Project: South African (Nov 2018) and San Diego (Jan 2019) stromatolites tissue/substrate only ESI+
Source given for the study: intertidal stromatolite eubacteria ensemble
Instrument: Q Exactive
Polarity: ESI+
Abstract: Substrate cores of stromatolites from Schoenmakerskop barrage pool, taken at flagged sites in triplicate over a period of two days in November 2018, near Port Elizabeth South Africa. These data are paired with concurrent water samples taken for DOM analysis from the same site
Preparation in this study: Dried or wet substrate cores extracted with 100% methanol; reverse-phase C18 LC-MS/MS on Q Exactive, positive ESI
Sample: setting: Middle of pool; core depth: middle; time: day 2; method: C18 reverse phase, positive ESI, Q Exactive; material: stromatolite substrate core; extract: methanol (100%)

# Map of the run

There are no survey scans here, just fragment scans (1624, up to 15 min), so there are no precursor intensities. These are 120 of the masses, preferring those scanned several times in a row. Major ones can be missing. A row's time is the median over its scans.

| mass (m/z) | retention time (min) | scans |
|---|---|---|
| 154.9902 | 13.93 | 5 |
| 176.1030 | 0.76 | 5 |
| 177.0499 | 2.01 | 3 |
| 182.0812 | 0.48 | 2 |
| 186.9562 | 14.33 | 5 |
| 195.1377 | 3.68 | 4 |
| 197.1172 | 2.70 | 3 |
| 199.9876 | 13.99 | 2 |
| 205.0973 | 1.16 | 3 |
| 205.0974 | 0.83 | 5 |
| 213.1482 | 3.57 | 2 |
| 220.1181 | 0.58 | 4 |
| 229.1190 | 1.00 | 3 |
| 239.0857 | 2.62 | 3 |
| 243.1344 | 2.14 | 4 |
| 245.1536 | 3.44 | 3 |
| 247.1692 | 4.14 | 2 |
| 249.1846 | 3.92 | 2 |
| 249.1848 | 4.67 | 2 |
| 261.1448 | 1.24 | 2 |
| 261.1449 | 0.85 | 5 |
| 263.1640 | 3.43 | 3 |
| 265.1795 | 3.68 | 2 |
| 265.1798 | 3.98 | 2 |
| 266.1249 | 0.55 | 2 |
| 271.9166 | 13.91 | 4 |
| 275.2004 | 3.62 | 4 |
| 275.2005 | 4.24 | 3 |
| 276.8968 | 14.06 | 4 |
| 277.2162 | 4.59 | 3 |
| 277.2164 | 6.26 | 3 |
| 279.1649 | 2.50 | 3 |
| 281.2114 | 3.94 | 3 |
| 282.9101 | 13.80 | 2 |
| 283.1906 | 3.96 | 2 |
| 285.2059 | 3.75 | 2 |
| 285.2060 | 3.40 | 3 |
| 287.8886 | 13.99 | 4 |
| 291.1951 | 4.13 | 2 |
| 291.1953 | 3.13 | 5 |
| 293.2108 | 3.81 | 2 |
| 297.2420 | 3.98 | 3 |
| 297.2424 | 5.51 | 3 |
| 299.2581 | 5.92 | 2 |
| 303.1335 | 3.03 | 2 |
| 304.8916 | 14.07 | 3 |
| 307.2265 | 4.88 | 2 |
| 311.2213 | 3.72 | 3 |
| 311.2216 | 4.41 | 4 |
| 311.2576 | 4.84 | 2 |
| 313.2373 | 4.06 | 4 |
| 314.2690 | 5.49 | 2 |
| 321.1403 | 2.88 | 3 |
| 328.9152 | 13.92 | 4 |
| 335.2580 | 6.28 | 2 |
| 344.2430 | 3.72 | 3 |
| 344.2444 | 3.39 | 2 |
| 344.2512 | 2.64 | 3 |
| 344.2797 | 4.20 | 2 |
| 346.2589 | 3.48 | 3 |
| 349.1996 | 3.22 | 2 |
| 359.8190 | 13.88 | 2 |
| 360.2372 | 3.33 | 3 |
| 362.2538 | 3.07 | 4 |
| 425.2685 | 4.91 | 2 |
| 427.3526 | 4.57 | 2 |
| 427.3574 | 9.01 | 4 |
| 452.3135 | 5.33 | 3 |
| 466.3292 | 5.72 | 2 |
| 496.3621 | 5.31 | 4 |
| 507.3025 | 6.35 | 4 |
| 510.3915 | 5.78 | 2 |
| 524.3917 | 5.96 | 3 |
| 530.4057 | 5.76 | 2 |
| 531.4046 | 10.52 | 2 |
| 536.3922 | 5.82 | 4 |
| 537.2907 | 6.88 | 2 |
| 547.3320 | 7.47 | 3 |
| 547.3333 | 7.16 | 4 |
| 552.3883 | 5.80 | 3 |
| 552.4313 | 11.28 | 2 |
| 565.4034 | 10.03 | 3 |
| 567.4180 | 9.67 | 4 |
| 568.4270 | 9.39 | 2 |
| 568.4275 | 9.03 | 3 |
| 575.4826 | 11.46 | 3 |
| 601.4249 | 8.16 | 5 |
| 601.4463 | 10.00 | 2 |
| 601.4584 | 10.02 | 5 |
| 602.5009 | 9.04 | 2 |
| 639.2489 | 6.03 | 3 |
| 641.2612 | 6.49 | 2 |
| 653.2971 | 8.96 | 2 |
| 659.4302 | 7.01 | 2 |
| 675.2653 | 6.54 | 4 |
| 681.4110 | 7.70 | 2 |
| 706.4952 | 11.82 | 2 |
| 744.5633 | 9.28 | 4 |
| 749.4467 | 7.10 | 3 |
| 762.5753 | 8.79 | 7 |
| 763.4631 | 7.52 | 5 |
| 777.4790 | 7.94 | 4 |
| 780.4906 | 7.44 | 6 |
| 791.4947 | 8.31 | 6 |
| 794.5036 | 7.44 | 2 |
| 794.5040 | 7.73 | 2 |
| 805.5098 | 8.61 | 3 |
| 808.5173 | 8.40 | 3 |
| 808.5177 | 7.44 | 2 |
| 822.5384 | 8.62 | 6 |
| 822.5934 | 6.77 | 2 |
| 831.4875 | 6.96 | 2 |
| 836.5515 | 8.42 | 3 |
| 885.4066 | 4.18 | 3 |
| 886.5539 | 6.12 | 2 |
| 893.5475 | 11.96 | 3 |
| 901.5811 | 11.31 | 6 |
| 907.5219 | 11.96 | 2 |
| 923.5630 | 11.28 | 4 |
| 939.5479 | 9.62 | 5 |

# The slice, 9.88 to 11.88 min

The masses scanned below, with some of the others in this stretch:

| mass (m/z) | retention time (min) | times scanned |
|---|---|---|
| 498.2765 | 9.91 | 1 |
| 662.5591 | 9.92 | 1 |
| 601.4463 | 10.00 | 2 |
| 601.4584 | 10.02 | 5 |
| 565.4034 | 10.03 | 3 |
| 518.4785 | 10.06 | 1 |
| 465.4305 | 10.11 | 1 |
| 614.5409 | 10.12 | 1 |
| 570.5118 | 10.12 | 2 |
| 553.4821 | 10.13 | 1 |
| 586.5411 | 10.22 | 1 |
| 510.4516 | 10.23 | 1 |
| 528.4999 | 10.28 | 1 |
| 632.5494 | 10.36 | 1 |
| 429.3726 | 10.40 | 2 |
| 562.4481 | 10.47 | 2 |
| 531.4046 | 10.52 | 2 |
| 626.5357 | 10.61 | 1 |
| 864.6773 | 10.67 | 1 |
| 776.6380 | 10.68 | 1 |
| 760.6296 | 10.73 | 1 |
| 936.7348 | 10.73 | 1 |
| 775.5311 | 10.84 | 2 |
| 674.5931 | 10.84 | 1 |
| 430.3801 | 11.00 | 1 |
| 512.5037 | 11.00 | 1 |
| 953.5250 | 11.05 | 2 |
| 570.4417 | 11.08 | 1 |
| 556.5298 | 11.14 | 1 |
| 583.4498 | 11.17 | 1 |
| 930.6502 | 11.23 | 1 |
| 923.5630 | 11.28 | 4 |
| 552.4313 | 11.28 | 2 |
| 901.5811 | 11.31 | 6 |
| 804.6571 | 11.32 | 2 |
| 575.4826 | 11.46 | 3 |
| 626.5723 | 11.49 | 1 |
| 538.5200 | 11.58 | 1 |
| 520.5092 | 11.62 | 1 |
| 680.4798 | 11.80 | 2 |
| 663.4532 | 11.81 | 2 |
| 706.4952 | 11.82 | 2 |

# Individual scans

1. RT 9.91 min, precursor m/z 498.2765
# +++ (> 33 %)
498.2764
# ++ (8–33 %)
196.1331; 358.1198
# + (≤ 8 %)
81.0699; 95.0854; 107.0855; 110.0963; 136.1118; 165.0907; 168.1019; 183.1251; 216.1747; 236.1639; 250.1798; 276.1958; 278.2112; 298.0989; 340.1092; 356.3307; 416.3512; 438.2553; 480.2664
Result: Tentative composition C28H37FN3O4+.
Assigned peaks:
- m/z 498.2764 C28H37FN3O4+ precursor
- m/z 480.2664 C28H35FN3O3+ (H2O lost)
- m/z 438.2553 C26H33FN3O2+ (C2H4O2 lost)
- m/z 358.1198 C18H17FN3O4+ (C10H20 lost)
- m/z 340.1092 C18H15FN3O3+ (C10H22O lost)
- m/z 298.0989 C16H13FN3O2+
- m/z 278.2112 C17H28NO2+
- m/z 250.1798 C15H24NO2+
- m/z 236.1639 C14H22NO2+
- m/z 216.1747 C15H22N+
- m/z 196.1331 C11H18NO2+
- m/z 168.1019 C9H14NO2+
- m/z 165.0907 C10H13O2+
- m/z 136.1118 C9H14N+
- m/z 110.0963 C7H12N+
- m/z 107.0855 C8H11+
- m/z 95.0854 C7H11+
- m/z 81.0699 C6H9+

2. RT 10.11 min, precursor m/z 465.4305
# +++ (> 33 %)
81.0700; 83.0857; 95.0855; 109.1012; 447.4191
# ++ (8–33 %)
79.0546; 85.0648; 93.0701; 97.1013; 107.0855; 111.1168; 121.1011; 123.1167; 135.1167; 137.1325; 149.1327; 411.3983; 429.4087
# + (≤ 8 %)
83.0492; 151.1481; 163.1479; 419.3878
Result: The ion is C30H57O3+.
Assigned peaks:
- m/z 447.4191 C30H55O2+ (H2O lost)
- m/z 429.4087 C30H53O+ (2 H2O lost)
- m/z 419.3878 C28H51O2+ (C2H6O lost)
- m/z 411.3983 C30H51+ (3 H2O lost)
- m/z 163.1479 C12H19+
- m/z 151.1481 C11H19+
- m/z 149.1327 C11H17+
- m/z 137.1325 C10H17+
- m/z 135.1167 C10H15+
- m/z 123.1167 C9H15+
- m/z 111.1168 C8H15+
- m/z 109.1012 C8H13+
- m/z 107.0855 C8H11+
- m/z 97.1013 C7H13+
- m/z 95.0855 C7H11+
- m/z 93.0701 C7H9+
- m/z 85.0648 C5H9O+
- m/z 83.0857 C6H11+
- m/z 83.0492 C5H7O+
- m/z 81.0700 C6H9+
- m/z 79.0546 C6H7+

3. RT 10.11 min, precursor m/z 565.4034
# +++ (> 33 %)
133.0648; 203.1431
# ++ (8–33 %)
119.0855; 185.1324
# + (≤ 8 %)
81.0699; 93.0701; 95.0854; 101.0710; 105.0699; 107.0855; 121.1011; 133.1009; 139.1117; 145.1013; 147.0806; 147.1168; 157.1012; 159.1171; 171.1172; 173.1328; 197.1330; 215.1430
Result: [M+H]+ of Canthaxanthin (Euglenanone) (C40H52O2); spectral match. CC(C=CC=C(C)C=CC1=C(C)C(=O)CCC1(C)C)=CC=CC=C(C)C=CC=C(C)C=CC1=C(C)C(=O)CCC1(C)C.
Assigned peaks:
- m/z 215.1430 C15H19O+
- m/z 203.1431 C14H19O+
- m/z 197.1330 C15H17+
- m/z 185.1324 C14H17+
- m/z 173.1328 C13H17+
- m/z 171.1172 C13H15+
- m/z 159.1171 C12H15+
- m/z 157.1012 C12H13+
- m/z 147.1168 C11H15+
- m/z 147.0806 C10H11O+
- m/z 145.1013 C11H13+
- m/z 139.1117 C9H15O+
- m/z 133.1009 C10H13+
- m/z 133.0648 C9H9O+
- m/z 119.0855 C9H11+
- m/z 107.0855 C8H11+
- m/z 105.0699 C8H9+
- m/z 95.0854 C7H11+
- m/z 93.0701 C7H9+
- m/z 81.0699 C6H9+

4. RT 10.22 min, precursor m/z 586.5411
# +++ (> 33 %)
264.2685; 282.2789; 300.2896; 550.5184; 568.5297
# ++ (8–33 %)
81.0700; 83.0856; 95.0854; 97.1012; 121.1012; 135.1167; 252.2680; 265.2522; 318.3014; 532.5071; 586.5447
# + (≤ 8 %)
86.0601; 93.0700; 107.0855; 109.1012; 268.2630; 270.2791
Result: [M+H]+ of Cer 35:0;O4, C35H71NO5.
Assigned peaks:
- m/z 586.5447 C35H72NO5+ precursor
- m/z 568.5297 C35H70NO4+ (H2O lost)
- m/z 550.5184 C35H68NO3+ (2 H2O lost)
- m/z 532.5071 C35H66NO2+ (3 H2O lost)
- m/z 300.2896 C18H38NO2+
- m/z 282.2789 C18H36NO+
- m/z 270.2791 C17H36NO+
- m/z 268.2630 C17H34NO+
- m/z 265.2522 C18H33O+
- m/z 264.2685 C18H34N+
- m/z 252.2680 C17H34N+
- m/z 135.1167 C10H15+
- m/z 109.1012 C8H13+
- m/z 107.0855 C8H11+
- m/z 97.1012 C7H13+
- m/z 95.0854 C7H11+
- m/z 93.0700 C7H9+
- m/z 86.0601 C4H8NO+
- m/z 83.0856 C6H11+
- m/z 81.0700 C6H9+

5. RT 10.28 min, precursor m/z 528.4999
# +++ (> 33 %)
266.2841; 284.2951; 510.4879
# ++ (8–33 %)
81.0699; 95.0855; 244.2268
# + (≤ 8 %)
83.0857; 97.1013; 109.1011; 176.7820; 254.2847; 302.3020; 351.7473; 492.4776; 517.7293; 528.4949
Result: Likely formula C32H65NO4 ([M+H]+, ion C32H66NO4+). Likely class: Sphingolipids.
Assigned peaks:
- m/z 528.4949 C32H66NO4+ precursor
- m/z 510.4879 C32H64NO3+ (H2O lost)
- m/z 492.4776 C32H62NO2+ (2 H2O lost)
- m/z 284.2951 C18H38NO+
- m/z 266.2841 C18H36N+
- m/z 254.2847 C17H36N+
- m/z 244.2268 C14H30NO2+
- m/z 109.1011 C8H13+
- m/z 97.1013 C7H13+
- m/z 95.0855 C7H11+
- m/z 83.0857 C6H11+
- m/z 81.0699 C6H9+

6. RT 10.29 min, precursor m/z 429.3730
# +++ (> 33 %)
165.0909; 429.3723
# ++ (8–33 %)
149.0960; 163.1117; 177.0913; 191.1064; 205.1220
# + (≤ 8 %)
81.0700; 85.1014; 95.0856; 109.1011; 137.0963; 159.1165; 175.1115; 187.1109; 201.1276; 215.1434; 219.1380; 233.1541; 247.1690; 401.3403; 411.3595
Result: The ion is C29H49O2+.
Assigned peaks:
- m/z 429.3723 C29H49O2+ precursor
- m/z 233.1541 C15H21O2+ (C14H28 lost)
- m/z 219.1380 C14H19O2+
- m/z 205.1220 C13H17O2+
- m/z 191.1064 C12H15O2+
- m/z 177.0913 C11H13O2+
- m/z 175.1115 C12H15O+
- m/z 165.0909 C10H13O2+
- m/z 163.1117 C11H15O+
- m/z 149.0960 C10H13O+
- m/z 95.0856 C7H11+
- m/z 85.1014 C6H13+
- m/z 81.0700 C6H9+

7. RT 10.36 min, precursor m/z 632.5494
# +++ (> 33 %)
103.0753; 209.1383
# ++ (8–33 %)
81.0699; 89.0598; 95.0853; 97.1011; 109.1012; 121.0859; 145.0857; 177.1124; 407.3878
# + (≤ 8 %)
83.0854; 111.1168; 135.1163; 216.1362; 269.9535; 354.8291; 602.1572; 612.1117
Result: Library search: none. Formula: undetermined. Small ions: 145.0857 C7H13O3+, 135.1163 C10H15+, 111.1168 C8H15+, 109.1012 C8H13+, 103.0753 C5H11O2+, 97.1011 C7H13+, 95.0853 C7H11+, 89.0598 C4H9O2+, 83.0854 C6H11+, 81.0699 C6H9+.

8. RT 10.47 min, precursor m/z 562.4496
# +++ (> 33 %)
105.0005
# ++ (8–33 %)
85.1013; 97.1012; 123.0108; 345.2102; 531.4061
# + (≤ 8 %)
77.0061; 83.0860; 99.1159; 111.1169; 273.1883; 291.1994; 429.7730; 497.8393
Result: Likely formula C31H60O5S ([M+NH4]+, ion C31H64NO5S+). Likely class: Carboxylic acids and derivatives.
Assigned peaks:
- m/z 531.4061 C30H59O5S+ (CH5N lost)
- m/z 273.1883 C15H29O2S+
- m/z 123.0108 C3H7O3S+
- m/z 111.1169 C8H15+
- m/z 105.0005 C3H5O2S+
- m/z 97.1012 C7H13+
- m/z 85.1013 C6H13+
- m/z 83.0860 C6H11+

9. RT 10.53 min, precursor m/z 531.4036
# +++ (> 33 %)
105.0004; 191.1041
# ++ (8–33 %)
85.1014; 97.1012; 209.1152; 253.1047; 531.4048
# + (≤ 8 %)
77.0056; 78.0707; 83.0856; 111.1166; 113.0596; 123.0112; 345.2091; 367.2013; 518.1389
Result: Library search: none. Formula: undetermined. Small ions: 97.1012 C7H13+, 85.1014 C6H13+, 83.0856 C6H11+.

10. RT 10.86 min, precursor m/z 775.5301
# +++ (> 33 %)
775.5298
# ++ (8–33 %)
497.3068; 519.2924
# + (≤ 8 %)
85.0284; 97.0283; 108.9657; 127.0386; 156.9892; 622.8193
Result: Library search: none. Formula: undetermined. Small ions: 127.0386 C6H7O3+, 97.0283 C5H5O2+, 85.0284 C4H5O2+.

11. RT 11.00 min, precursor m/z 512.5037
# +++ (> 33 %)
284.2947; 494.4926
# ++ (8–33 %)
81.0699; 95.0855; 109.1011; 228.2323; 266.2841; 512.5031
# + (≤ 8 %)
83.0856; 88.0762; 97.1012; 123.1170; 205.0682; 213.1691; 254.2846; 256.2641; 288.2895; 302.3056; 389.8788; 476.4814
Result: Lipid Cer 32:0;O2 (C32H65NO3, [M+H]+), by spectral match. (ceramide).
Assigned peaks:
- m/z 512.5031 C32H66NO3+ precursor
- m/z 494.4926 C32H64NO2+ (H2O lost)
- m/z 476.4814 C32H62NO+ (2 H2O lost)
- m/z 302.3056 C18H40NO2+
- m/z 284.2947 C18H38NO+
- m/z 266.2841 C18H36N+
- m/z 256.2641 C16H34NO+
- m/z 254.2846 C17H36N+
- m/z 228.2323 C14H30NO+
- m/z 123.1170 C9H15+
- m/z 109.1011 C8H13+
- m/z 97.1012 C7H13+
- m/z 95.0855 C7H11+

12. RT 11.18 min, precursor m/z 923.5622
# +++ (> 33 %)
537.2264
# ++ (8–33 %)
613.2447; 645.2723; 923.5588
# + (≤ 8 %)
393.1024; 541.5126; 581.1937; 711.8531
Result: Likely formula C56H76N4O6 ([M+Na]+, ion C56H76N4NaO6+). This ion alone may not settle the call.
Assigned peaks:
- m/z 923.5588 C56H76N4NaO6+ precursor
- m/z 613.2447 C37H36NNaO6+•

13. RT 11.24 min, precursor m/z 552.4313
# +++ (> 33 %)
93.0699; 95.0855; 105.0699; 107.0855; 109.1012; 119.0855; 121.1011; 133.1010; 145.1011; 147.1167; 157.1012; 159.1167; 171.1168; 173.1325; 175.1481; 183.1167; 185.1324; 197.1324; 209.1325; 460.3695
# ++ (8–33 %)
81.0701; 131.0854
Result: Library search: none. Ranked ion formulas (unconfirmed): C38H54N3+, score 0.17. Small ions: 173.1325 C13H17+, 171.1168 C13H15+, 159.1167 C12H15+, 157.1012 C12H13+, 147.1167 C11H15+, 145.1011 C11H13+, 133.1010 C10H13+, 131.0854 C10H11+, 119.0855 C9H11+, 109.1012 C8H13+, 107.0855 C8H11+, 105.0699 C8H9+, 95.0855 C7H11+, 93.0699 C7H9+, 81.0701 C6H9+.

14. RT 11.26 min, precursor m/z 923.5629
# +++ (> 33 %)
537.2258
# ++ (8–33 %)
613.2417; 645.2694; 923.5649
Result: Likely formula C56H76N4O6 ([M+Na]+, ion C56H76N4NaO6+). Likely class: Tetrapyrroles and derivatives. This ion alone may not settle the call.
Assigned peaks:
- m/z 923.5649 C56H76N4NaO6+ precursor
- m/z 613.2417 C35H34N4NaO5+

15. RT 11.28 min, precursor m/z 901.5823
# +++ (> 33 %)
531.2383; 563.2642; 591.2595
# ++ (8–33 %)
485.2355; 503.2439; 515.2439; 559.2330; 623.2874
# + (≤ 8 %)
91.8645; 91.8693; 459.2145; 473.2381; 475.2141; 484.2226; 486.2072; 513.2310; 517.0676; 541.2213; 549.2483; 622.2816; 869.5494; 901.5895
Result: Elutes with scan 12, and the two masses fit one molecule, C56H76N4O6, as [M+Na]+ there and [M+H]+ here. The ion is then C56H77N4O6+.
Assigned peaks:
- m/z 901.5895 C56H77N4O6+ precursor
- m/z 623.2874 C36H39N4O6+
- m/z 591.2595 C35H35N4O5+
- m/z 563.2642 C34H35N4O4+
- m/z 559.2330 C34H31N4O4+
- m/z 549.2483 C33H33N4O4+
- m/z 531.2383 C33H31N4O3+
- m/z 485.2355 C34H31NO2+•

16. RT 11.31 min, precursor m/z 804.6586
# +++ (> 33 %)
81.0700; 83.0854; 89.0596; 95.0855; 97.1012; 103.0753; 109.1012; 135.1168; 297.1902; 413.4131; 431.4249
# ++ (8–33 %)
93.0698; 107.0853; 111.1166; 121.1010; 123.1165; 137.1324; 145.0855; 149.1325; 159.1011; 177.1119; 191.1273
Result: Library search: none. Formula: undetermined. Small ions: 149.1325 C11H17+, 145.0855 C7H13O3+, 137.1324 C10H17+, 135.1168 C10H15+, 123.1165 C9H15+, 111.1166 C8H15+, 109.1012 C8H13+, 107.0853 C8H11+, 103.0753 C5H11O2+, 97.1012 C7H13+, 95.0855 C7H11+, 93.0698 C7H9+, 89.0596 C4H9O2+, 83.0854 C6H11+, 81.0700 C6H9+.

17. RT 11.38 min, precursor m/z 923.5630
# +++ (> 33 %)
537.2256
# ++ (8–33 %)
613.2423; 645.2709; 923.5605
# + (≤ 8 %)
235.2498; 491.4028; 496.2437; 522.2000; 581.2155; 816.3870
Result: Likely formula C56H76N4O6 ([M+Na]+, ion C56H76N4NaO6+). Likely class: Tetrapyrroles and derivatives. This ion alone may not settle the call.
Assigned peaks:
- m/z 923.5605 C56H76N4NaO6+ precursor
- m/z 613.2423 C35H34N4NaO5+

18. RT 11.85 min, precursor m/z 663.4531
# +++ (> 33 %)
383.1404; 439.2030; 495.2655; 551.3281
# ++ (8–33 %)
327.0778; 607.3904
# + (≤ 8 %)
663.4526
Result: Tris(2,4-di-tert-butylphenyl)phosphate, C42H63O4P, [M+H]+, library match (level 2). SMILES CC(C)(C)c1ccc(OP(=O)(Oc2ccc(C(C)(C)C)cc2C(C)(C)C)Oc2ccc(C(C)(C)C)cc2C(C)(C)C)c(C(C)(C)C)c1.
Assigned peaks:
- m/z 663.4526 C42H64O4P+ precursor
- m/z 607.3904 C38H56O4P+ (C4H8 lost)
- m/z 551.3281 C34H48O4P+ (C8H16 lost)
- m/z 495.2655 C30H40O4P+ (C12H24 lost)
- m/z 439.2030 C26H32O4P+
- m/z 383.1404 C22H24O4P+

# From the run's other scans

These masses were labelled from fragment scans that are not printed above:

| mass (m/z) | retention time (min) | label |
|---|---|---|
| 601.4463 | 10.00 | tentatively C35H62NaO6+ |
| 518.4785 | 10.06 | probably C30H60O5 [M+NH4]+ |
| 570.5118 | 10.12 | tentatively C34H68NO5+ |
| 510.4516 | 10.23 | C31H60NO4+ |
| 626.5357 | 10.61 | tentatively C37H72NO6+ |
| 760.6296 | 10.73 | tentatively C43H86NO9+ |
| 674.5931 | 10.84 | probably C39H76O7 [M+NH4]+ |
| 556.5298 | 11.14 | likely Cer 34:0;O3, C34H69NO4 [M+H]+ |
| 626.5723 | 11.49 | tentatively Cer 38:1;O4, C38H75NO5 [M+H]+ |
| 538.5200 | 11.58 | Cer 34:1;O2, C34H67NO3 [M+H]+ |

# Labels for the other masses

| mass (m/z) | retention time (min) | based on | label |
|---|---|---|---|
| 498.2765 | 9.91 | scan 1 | tentatively C28H37FN3O4+ |
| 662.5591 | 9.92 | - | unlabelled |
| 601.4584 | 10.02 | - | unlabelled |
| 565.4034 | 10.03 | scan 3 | putatively Canthaxanthin (Euglenanone), C40H52O2 [M+H]+ |
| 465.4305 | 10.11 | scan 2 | C30H57O3+ |
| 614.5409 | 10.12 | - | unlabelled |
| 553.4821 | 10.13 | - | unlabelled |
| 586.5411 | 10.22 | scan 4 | Cer 35:0;O4, C35H71NO5 [M+H]+ |
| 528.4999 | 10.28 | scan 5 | probably C32H65NO4 [M+H]+ |
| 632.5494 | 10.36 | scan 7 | unlabelled |
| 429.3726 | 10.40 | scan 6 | C29H49O2+ |
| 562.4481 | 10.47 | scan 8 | probably C31H60O5S [M+NH4]+ |
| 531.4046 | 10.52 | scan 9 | unlabelled |
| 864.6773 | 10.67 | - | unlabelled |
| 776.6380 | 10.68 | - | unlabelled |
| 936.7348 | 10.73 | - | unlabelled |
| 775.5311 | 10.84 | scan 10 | unlabelled |
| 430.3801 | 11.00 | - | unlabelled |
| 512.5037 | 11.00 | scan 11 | putatively Cer 32:0;O2, C32H65NO3 [M+H]+ |
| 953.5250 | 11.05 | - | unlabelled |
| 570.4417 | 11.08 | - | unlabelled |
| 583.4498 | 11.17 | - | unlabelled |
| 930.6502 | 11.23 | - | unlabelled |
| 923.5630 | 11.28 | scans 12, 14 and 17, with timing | probably [M+Na]+ of the molecule that gives 901.5811 (C56H76N4O6) |
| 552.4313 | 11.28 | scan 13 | unlabelled |
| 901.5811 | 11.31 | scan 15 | probably C56H76N4O6 [M+H]+ |
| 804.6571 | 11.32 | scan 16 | unlabelled |
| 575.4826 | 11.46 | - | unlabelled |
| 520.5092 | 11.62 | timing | probably [M+H-H2O]+ of the molecule that gives 538.5200 (Cer 34:1;O2) |
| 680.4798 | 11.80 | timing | probably [M+NH4]+ of the molecule that gives 663.4532 (putatively Tris(2,4-di-tert-butylphenyl)phosphate), usually a lab contaminant |
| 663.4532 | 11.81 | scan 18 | putatively Tris(2,4-di-tert-butylphenyl)phosphate, C42H63O4P [M+H]+, usually a lab contaminant |
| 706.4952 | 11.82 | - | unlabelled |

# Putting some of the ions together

- At 11.31 min, 2 masses probably come from one molecule, C56H76N4O6: 901.5811 [M+H]+ and 923.5630 [M+Na]+.
- At 11.58 min, 2 masses probably come from one molecule, Cer 34:1;O2 (C34H67NO3): 538.5200 [M+H]+ and 520.5092 [M+H-H2O]+.
- At 11.81 min, 2 masses probably come from one molecule, putatively Tris(2,4-di-tert-butylphenyl)phosphate (C42H63O4P), usually a lab contaminant: 663.4532 [M+H]+ and 680.4798 [M+NH4]+.